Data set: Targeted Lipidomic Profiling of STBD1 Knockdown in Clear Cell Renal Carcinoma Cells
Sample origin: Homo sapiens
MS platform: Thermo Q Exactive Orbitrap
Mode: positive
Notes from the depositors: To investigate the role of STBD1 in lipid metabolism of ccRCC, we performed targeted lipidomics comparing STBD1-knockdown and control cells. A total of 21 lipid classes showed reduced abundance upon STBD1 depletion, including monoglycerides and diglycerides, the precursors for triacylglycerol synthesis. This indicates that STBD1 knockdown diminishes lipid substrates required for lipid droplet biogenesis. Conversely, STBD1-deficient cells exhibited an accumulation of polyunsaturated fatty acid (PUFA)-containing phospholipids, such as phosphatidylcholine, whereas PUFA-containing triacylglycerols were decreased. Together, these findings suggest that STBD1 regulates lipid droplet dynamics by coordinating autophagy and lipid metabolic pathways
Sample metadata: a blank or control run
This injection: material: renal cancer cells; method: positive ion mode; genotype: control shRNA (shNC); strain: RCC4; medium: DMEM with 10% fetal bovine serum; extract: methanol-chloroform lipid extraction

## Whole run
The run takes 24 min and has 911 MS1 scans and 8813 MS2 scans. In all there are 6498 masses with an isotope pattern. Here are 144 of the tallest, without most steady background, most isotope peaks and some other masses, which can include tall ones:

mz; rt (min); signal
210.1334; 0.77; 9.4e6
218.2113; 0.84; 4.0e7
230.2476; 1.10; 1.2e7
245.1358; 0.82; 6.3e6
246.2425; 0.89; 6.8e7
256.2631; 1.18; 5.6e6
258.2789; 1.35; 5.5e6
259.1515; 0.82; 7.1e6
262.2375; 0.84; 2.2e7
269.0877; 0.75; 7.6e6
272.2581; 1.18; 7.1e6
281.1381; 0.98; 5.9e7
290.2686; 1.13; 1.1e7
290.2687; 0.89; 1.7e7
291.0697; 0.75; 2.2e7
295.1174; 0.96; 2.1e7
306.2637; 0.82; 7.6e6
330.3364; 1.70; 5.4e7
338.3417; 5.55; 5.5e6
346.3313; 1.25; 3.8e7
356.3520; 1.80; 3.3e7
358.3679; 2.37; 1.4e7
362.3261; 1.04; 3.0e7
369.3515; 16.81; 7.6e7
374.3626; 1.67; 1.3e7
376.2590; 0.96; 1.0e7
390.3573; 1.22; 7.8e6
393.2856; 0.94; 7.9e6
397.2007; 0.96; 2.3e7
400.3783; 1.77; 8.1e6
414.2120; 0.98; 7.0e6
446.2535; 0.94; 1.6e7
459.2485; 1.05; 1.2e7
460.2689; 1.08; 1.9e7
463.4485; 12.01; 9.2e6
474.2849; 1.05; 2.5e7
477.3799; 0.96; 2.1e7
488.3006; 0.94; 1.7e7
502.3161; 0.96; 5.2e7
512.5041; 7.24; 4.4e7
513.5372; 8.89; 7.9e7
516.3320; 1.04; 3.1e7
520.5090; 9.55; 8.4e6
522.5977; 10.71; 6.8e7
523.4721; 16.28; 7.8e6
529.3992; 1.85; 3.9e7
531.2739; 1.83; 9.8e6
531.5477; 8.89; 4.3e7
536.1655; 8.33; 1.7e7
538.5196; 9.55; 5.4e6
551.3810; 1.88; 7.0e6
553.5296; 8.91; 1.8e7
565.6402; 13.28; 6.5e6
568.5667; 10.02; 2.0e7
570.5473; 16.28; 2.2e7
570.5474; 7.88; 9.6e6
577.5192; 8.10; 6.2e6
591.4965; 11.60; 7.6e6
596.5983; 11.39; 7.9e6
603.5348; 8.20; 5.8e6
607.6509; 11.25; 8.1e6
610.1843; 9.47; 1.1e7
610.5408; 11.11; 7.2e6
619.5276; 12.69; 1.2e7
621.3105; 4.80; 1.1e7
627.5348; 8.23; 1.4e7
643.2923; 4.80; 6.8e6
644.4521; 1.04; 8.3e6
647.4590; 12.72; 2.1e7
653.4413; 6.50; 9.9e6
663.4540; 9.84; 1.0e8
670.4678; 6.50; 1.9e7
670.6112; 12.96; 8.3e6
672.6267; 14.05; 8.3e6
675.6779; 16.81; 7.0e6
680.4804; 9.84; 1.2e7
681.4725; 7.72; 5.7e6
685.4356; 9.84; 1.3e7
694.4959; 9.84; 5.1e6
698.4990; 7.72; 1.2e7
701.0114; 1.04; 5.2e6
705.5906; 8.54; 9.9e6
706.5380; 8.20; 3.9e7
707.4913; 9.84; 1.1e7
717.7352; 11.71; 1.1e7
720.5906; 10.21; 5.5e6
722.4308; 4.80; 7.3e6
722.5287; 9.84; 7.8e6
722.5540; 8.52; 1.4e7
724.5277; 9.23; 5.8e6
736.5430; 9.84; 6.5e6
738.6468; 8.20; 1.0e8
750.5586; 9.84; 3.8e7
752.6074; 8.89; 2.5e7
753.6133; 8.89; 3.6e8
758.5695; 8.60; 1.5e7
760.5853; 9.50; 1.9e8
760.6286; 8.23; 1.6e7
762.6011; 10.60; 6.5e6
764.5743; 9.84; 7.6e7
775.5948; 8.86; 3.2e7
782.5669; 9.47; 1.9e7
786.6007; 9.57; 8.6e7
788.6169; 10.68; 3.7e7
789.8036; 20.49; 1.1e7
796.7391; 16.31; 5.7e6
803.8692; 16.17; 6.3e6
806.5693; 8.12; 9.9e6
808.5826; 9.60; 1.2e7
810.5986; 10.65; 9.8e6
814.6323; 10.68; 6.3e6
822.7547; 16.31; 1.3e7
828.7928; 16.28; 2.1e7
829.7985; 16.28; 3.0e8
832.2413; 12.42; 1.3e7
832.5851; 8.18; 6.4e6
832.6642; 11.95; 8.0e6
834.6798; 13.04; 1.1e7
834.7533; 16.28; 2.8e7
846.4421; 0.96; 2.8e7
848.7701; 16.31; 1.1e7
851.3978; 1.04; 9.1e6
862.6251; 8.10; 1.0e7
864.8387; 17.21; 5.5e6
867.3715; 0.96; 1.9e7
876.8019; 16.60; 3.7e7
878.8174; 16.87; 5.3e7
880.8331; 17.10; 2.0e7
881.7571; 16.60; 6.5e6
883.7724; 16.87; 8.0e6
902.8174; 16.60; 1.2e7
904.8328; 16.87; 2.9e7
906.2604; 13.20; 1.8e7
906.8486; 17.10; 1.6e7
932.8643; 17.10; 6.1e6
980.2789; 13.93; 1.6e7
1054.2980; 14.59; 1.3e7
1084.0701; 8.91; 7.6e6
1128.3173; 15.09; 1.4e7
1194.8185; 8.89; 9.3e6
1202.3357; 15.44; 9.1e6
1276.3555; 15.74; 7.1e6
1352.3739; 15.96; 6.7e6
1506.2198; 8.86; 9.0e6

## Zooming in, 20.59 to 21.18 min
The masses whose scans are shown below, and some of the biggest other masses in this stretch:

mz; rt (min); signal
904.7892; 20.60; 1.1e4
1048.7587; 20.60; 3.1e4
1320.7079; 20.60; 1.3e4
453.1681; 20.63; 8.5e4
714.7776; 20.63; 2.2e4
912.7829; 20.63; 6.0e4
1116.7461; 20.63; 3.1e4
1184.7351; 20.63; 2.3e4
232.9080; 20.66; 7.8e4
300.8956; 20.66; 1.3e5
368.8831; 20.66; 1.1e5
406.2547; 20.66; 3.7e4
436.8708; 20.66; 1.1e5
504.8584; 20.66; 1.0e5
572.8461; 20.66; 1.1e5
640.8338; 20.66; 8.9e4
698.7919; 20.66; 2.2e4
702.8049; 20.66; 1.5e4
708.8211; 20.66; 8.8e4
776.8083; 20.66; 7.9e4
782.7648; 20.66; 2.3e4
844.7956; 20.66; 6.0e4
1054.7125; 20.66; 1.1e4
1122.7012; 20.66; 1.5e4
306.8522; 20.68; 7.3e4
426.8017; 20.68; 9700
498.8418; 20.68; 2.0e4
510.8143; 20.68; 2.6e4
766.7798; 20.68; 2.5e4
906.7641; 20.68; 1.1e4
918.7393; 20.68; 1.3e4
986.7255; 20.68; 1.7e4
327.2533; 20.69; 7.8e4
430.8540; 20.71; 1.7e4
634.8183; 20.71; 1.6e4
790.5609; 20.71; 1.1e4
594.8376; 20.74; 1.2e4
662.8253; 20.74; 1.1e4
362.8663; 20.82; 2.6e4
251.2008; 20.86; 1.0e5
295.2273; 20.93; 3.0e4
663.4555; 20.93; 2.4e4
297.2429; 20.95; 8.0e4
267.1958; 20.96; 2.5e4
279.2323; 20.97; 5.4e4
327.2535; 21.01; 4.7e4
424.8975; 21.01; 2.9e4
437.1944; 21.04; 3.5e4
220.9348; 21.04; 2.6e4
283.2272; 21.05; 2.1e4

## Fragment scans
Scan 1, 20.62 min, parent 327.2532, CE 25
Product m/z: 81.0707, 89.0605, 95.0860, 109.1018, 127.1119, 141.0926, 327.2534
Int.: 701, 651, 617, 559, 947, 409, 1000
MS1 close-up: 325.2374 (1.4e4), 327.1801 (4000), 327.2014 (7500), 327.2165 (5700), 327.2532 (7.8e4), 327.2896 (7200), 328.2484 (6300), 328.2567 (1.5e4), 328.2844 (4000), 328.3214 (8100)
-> The ion is C19H35O4+. Estimated probability 1.00.
Peaks: 327.2534 = C19H35O4+ (precursor); 141.0926 = C8H13O2+; 127.1119 = C8H15O+; 109.1018 = C8H13+; 95.0860 = C7H11+; 81.0707 = C6H9+

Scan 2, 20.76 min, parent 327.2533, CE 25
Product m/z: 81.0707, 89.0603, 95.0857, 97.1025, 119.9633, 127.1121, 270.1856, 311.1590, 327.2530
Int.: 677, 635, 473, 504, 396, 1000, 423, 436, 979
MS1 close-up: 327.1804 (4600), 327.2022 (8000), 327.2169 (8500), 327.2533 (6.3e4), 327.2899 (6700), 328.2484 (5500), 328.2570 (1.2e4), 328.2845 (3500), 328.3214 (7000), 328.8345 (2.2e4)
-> The ion is C19H35O4+. Estimated probability 0.99.
Peaks: 327.2530 = C19H35O4+ (precursor); 127.1121 = C8H15O+; 97.1025 = C7H13+; 95.0857 = C7H11+; 81.0707 = C6H9+

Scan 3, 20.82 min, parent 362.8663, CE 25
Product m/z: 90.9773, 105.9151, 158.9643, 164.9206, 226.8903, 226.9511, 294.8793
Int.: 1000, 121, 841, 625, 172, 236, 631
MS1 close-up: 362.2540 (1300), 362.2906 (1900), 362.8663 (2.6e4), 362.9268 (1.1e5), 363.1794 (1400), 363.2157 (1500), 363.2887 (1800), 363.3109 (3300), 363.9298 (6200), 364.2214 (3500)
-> Reads as inorganic or metal-containing ion. Estimated probability 0.80. The spectrum may be mixed.

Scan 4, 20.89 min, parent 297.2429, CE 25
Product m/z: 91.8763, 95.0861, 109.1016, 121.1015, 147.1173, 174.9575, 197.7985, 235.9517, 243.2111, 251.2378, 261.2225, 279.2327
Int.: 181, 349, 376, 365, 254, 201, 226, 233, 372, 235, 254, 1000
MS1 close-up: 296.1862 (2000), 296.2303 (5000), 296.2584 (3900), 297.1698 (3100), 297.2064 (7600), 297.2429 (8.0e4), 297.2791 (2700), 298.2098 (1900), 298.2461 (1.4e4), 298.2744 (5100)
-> The ion is C18H33O3+. Estimated probability 1.00.
Peaks: 279.2327 = C18H31O2+; 261.2225 = C18H29O+; 251.2378 = C17H31O+; 243.2111 = C18H27+; 147.1173 = C11H15+; 121.1015 = C9H13+; 109.1016 = C8H13+; 95.0861 = C7H11+

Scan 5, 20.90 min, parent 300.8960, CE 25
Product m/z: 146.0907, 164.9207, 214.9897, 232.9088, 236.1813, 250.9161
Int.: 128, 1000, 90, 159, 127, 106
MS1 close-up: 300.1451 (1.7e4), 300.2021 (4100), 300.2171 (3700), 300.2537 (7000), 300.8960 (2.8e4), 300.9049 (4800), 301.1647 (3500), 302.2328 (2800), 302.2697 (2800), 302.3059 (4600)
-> Reads as inorganic or metal-containing ion. Estimated probability 0.80.

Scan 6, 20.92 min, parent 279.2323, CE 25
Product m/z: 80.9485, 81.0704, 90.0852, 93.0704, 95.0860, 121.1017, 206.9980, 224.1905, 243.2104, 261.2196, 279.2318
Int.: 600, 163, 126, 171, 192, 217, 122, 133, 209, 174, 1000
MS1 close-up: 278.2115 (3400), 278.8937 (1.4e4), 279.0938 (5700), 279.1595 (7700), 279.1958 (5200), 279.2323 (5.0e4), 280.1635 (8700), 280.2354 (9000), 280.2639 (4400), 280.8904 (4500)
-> The ion is C18H31O2+. This scan alone may not settle the call.

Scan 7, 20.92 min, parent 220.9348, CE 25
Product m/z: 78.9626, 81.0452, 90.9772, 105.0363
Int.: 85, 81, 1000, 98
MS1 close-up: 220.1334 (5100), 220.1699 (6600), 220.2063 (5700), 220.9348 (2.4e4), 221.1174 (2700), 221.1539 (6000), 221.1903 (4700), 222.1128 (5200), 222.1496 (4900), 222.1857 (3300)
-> Reads as inorganic or metal-containing ion. Estimated probability 0.65.

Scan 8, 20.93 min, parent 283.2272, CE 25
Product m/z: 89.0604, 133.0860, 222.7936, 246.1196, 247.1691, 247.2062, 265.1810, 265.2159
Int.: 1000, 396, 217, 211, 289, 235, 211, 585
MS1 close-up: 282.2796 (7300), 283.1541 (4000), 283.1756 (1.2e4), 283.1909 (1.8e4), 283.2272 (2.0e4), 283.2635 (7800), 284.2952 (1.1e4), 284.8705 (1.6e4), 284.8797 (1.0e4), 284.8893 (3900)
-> Ion C17H31O3+, likely [M+H]+ of C17H30O3; structure open. This scan alone may not settle the call. Estimated probability 0.81. The spectrum may be mixed.
Peaks: 247.2062 = C17H27O+

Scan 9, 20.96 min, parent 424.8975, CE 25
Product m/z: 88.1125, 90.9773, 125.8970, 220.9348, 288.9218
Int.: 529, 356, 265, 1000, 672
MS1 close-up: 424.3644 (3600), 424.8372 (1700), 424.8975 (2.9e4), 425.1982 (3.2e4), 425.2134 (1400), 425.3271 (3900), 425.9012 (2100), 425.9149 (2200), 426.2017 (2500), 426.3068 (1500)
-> Reads as inorganic or metal-containing ion. Estimated probability 0.65. The spectrum may be mixed.

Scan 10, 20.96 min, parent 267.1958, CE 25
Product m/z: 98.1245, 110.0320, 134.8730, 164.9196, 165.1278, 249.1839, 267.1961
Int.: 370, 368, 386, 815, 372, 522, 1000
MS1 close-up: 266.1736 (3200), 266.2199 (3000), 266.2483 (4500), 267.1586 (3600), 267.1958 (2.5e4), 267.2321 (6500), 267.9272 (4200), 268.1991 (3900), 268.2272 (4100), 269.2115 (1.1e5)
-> Best ion formula, uncertain: C16H27O3+. This scan alone may not settle the call.

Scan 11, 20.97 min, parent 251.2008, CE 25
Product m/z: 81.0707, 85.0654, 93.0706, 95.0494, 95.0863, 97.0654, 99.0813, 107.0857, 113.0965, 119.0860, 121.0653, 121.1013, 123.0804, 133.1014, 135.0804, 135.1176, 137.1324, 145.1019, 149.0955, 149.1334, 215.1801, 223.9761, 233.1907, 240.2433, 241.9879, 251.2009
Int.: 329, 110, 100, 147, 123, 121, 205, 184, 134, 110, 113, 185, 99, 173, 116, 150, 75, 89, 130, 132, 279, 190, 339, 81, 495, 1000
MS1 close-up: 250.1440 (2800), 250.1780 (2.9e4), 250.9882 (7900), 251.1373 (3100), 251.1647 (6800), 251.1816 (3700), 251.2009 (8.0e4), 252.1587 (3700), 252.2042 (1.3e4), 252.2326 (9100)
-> The ion is C16H27O2+. Estimated probability 0.91.
Peaks: 251.2009 = C16H27O2+ (precursor); 233.1907 = C16H25O+; 215.1801 = C16H23+; 149.1334 = C11H17+; 137.1324 = C10H17+; 135.1176 = C10H15+; 135.0804 = C9H11O+; 133.1014 = C10H13+; 123.0804 = C8H11O+; 121.1013 = C9H13+; 121.0653 = C8H9O+; 119.0860 = C9H11+; 113.0965 = C7H13O+; 107.0857 = C8H11+; 99.0813 = C6H11O+; 97.0654 = C6H9O+; 95.0863 = C7H11+; 95.0494 = C6H7O+; 93.0706 = C7H9+; 85.0654 = C5H9O+; 81.0707 = C6H9+

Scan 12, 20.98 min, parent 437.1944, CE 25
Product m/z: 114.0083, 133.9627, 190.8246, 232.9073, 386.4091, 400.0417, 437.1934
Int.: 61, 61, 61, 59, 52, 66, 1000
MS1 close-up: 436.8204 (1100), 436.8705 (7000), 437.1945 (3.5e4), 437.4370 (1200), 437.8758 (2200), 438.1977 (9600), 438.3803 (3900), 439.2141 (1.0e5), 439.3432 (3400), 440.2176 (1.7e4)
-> Best ion formula, uncertain: C24H30NaO6+. Another ion of the same compound would help confirm this.

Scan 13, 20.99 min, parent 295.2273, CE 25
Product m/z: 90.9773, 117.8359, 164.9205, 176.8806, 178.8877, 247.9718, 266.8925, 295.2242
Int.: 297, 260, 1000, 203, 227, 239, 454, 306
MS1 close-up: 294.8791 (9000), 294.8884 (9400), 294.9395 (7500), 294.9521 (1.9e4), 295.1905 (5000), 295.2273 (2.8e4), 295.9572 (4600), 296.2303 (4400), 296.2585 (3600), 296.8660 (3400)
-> Best ion formula, uncertain: C18H31O3+. This scan alone may not settle the call. Much of the strong signal is not assigned to this ion. The spectrum may be mixed.

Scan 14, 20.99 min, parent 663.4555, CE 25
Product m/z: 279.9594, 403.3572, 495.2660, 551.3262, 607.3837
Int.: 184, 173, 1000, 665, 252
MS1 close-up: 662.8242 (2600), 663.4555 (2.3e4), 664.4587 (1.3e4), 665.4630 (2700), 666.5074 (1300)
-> Best ion formula, uncertain: C42H64O4P+. This scan alone may not settle the call.

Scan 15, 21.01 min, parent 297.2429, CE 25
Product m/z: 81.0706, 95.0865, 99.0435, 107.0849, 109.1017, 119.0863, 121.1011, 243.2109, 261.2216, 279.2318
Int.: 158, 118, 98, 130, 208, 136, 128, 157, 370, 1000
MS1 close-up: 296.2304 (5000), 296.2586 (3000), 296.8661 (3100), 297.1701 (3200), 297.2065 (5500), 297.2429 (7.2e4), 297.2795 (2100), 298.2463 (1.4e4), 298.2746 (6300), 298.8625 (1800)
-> The ion is C18H33O3+.

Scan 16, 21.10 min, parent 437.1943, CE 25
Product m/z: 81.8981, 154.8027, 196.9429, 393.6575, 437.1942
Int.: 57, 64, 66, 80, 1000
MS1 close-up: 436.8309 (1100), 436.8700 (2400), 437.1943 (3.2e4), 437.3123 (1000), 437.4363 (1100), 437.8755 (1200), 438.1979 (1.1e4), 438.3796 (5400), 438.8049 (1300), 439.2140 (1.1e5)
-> Best ion formula, uncertain: C24H30NaO6+. Another ion of the same compound would help confirm this.

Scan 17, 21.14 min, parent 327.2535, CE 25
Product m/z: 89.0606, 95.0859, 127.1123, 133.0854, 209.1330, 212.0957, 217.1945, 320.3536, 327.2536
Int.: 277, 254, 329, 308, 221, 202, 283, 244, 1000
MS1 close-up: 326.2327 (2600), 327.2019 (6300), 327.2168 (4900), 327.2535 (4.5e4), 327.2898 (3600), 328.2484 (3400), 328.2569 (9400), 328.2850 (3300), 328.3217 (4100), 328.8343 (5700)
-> The ion is C19H35O4+. This scan alone may not settle the call.

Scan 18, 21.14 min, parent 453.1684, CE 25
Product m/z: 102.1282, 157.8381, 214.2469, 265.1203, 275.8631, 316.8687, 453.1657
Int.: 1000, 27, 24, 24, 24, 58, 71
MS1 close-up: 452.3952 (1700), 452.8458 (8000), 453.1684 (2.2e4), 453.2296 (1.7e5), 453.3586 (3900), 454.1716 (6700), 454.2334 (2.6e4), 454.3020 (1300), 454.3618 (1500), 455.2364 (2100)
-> Best ion formula, uncertain: C24H30KO6+. Another ion of the same compound would help confirm this. Much of the strong signal is not assigned to this ion. The spectrum may be mixed.

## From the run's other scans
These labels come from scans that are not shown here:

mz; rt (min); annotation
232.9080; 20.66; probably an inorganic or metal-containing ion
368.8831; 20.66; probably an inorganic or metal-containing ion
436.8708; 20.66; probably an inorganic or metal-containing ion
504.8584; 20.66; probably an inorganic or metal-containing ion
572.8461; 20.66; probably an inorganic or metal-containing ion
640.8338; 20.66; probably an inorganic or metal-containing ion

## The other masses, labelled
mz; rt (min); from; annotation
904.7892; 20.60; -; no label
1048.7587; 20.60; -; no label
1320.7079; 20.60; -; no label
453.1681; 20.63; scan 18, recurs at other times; tentatively C24H30KO6+ (the spectrum may be mixed) (perhaps background, or a peak's tail)
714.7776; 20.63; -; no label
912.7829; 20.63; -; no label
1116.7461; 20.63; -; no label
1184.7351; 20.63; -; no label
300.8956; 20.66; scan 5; probably an inorganic or metal-containing ion
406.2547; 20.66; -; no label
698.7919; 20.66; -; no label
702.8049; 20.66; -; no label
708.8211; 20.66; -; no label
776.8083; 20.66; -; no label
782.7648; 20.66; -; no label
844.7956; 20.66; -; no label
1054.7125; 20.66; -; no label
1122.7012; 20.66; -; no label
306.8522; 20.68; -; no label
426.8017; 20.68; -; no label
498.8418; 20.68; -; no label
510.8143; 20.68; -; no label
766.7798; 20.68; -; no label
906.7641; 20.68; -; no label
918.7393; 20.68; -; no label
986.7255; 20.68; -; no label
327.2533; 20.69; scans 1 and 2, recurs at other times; C19H35O4+ (perhaps background, or a peak's tail)
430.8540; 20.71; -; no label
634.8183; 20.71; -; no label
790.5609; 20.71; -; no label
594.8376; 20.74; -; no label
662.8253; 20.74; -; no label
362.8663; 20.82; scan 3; probably an inorganic or metal-containing ion
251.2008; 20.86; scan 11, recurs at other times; C16H27O2+ (perhaps background, or a peak's tail)
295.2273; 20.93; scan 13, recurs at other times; tentatively C18H31O3+ (the spectrum may be mixed) (perhaps background, or a peak's tail)
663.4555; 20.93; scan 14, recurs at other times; tentatively C42H64O4P+ (perhaps background, or a peak's tail)
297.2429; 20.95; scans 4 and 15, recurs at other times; C18H33O3+ (perhaps background, or a peak's tail)
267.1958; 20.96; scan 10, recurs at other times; tentatively C16H27O3+ (perhaps background, or a peak's tail)
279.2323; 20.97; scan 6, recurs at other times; probably C18H31O2+ (perhaps background, or a peak's tail)
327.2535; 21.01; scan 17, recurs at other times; probably C19H35O4+ (perhaps background, or a peak's tail)
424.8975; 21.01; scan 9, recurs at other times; probably an inorganic or metal-containing ion (perhaps background, or a peak's tail)
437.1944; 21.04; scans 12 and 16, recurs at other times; tentatively C24H30NaO6+ (perhaps background, or a peak's tail)
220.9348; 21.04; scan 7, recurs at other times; probably an inorganic or metal-containing ion (perhaps background, or a peak's tail)
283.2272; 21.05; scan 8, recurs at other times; probably C17H30O3 [M+H]+ (the spectrum may be mixed) (perhaps background, or a peak's tail)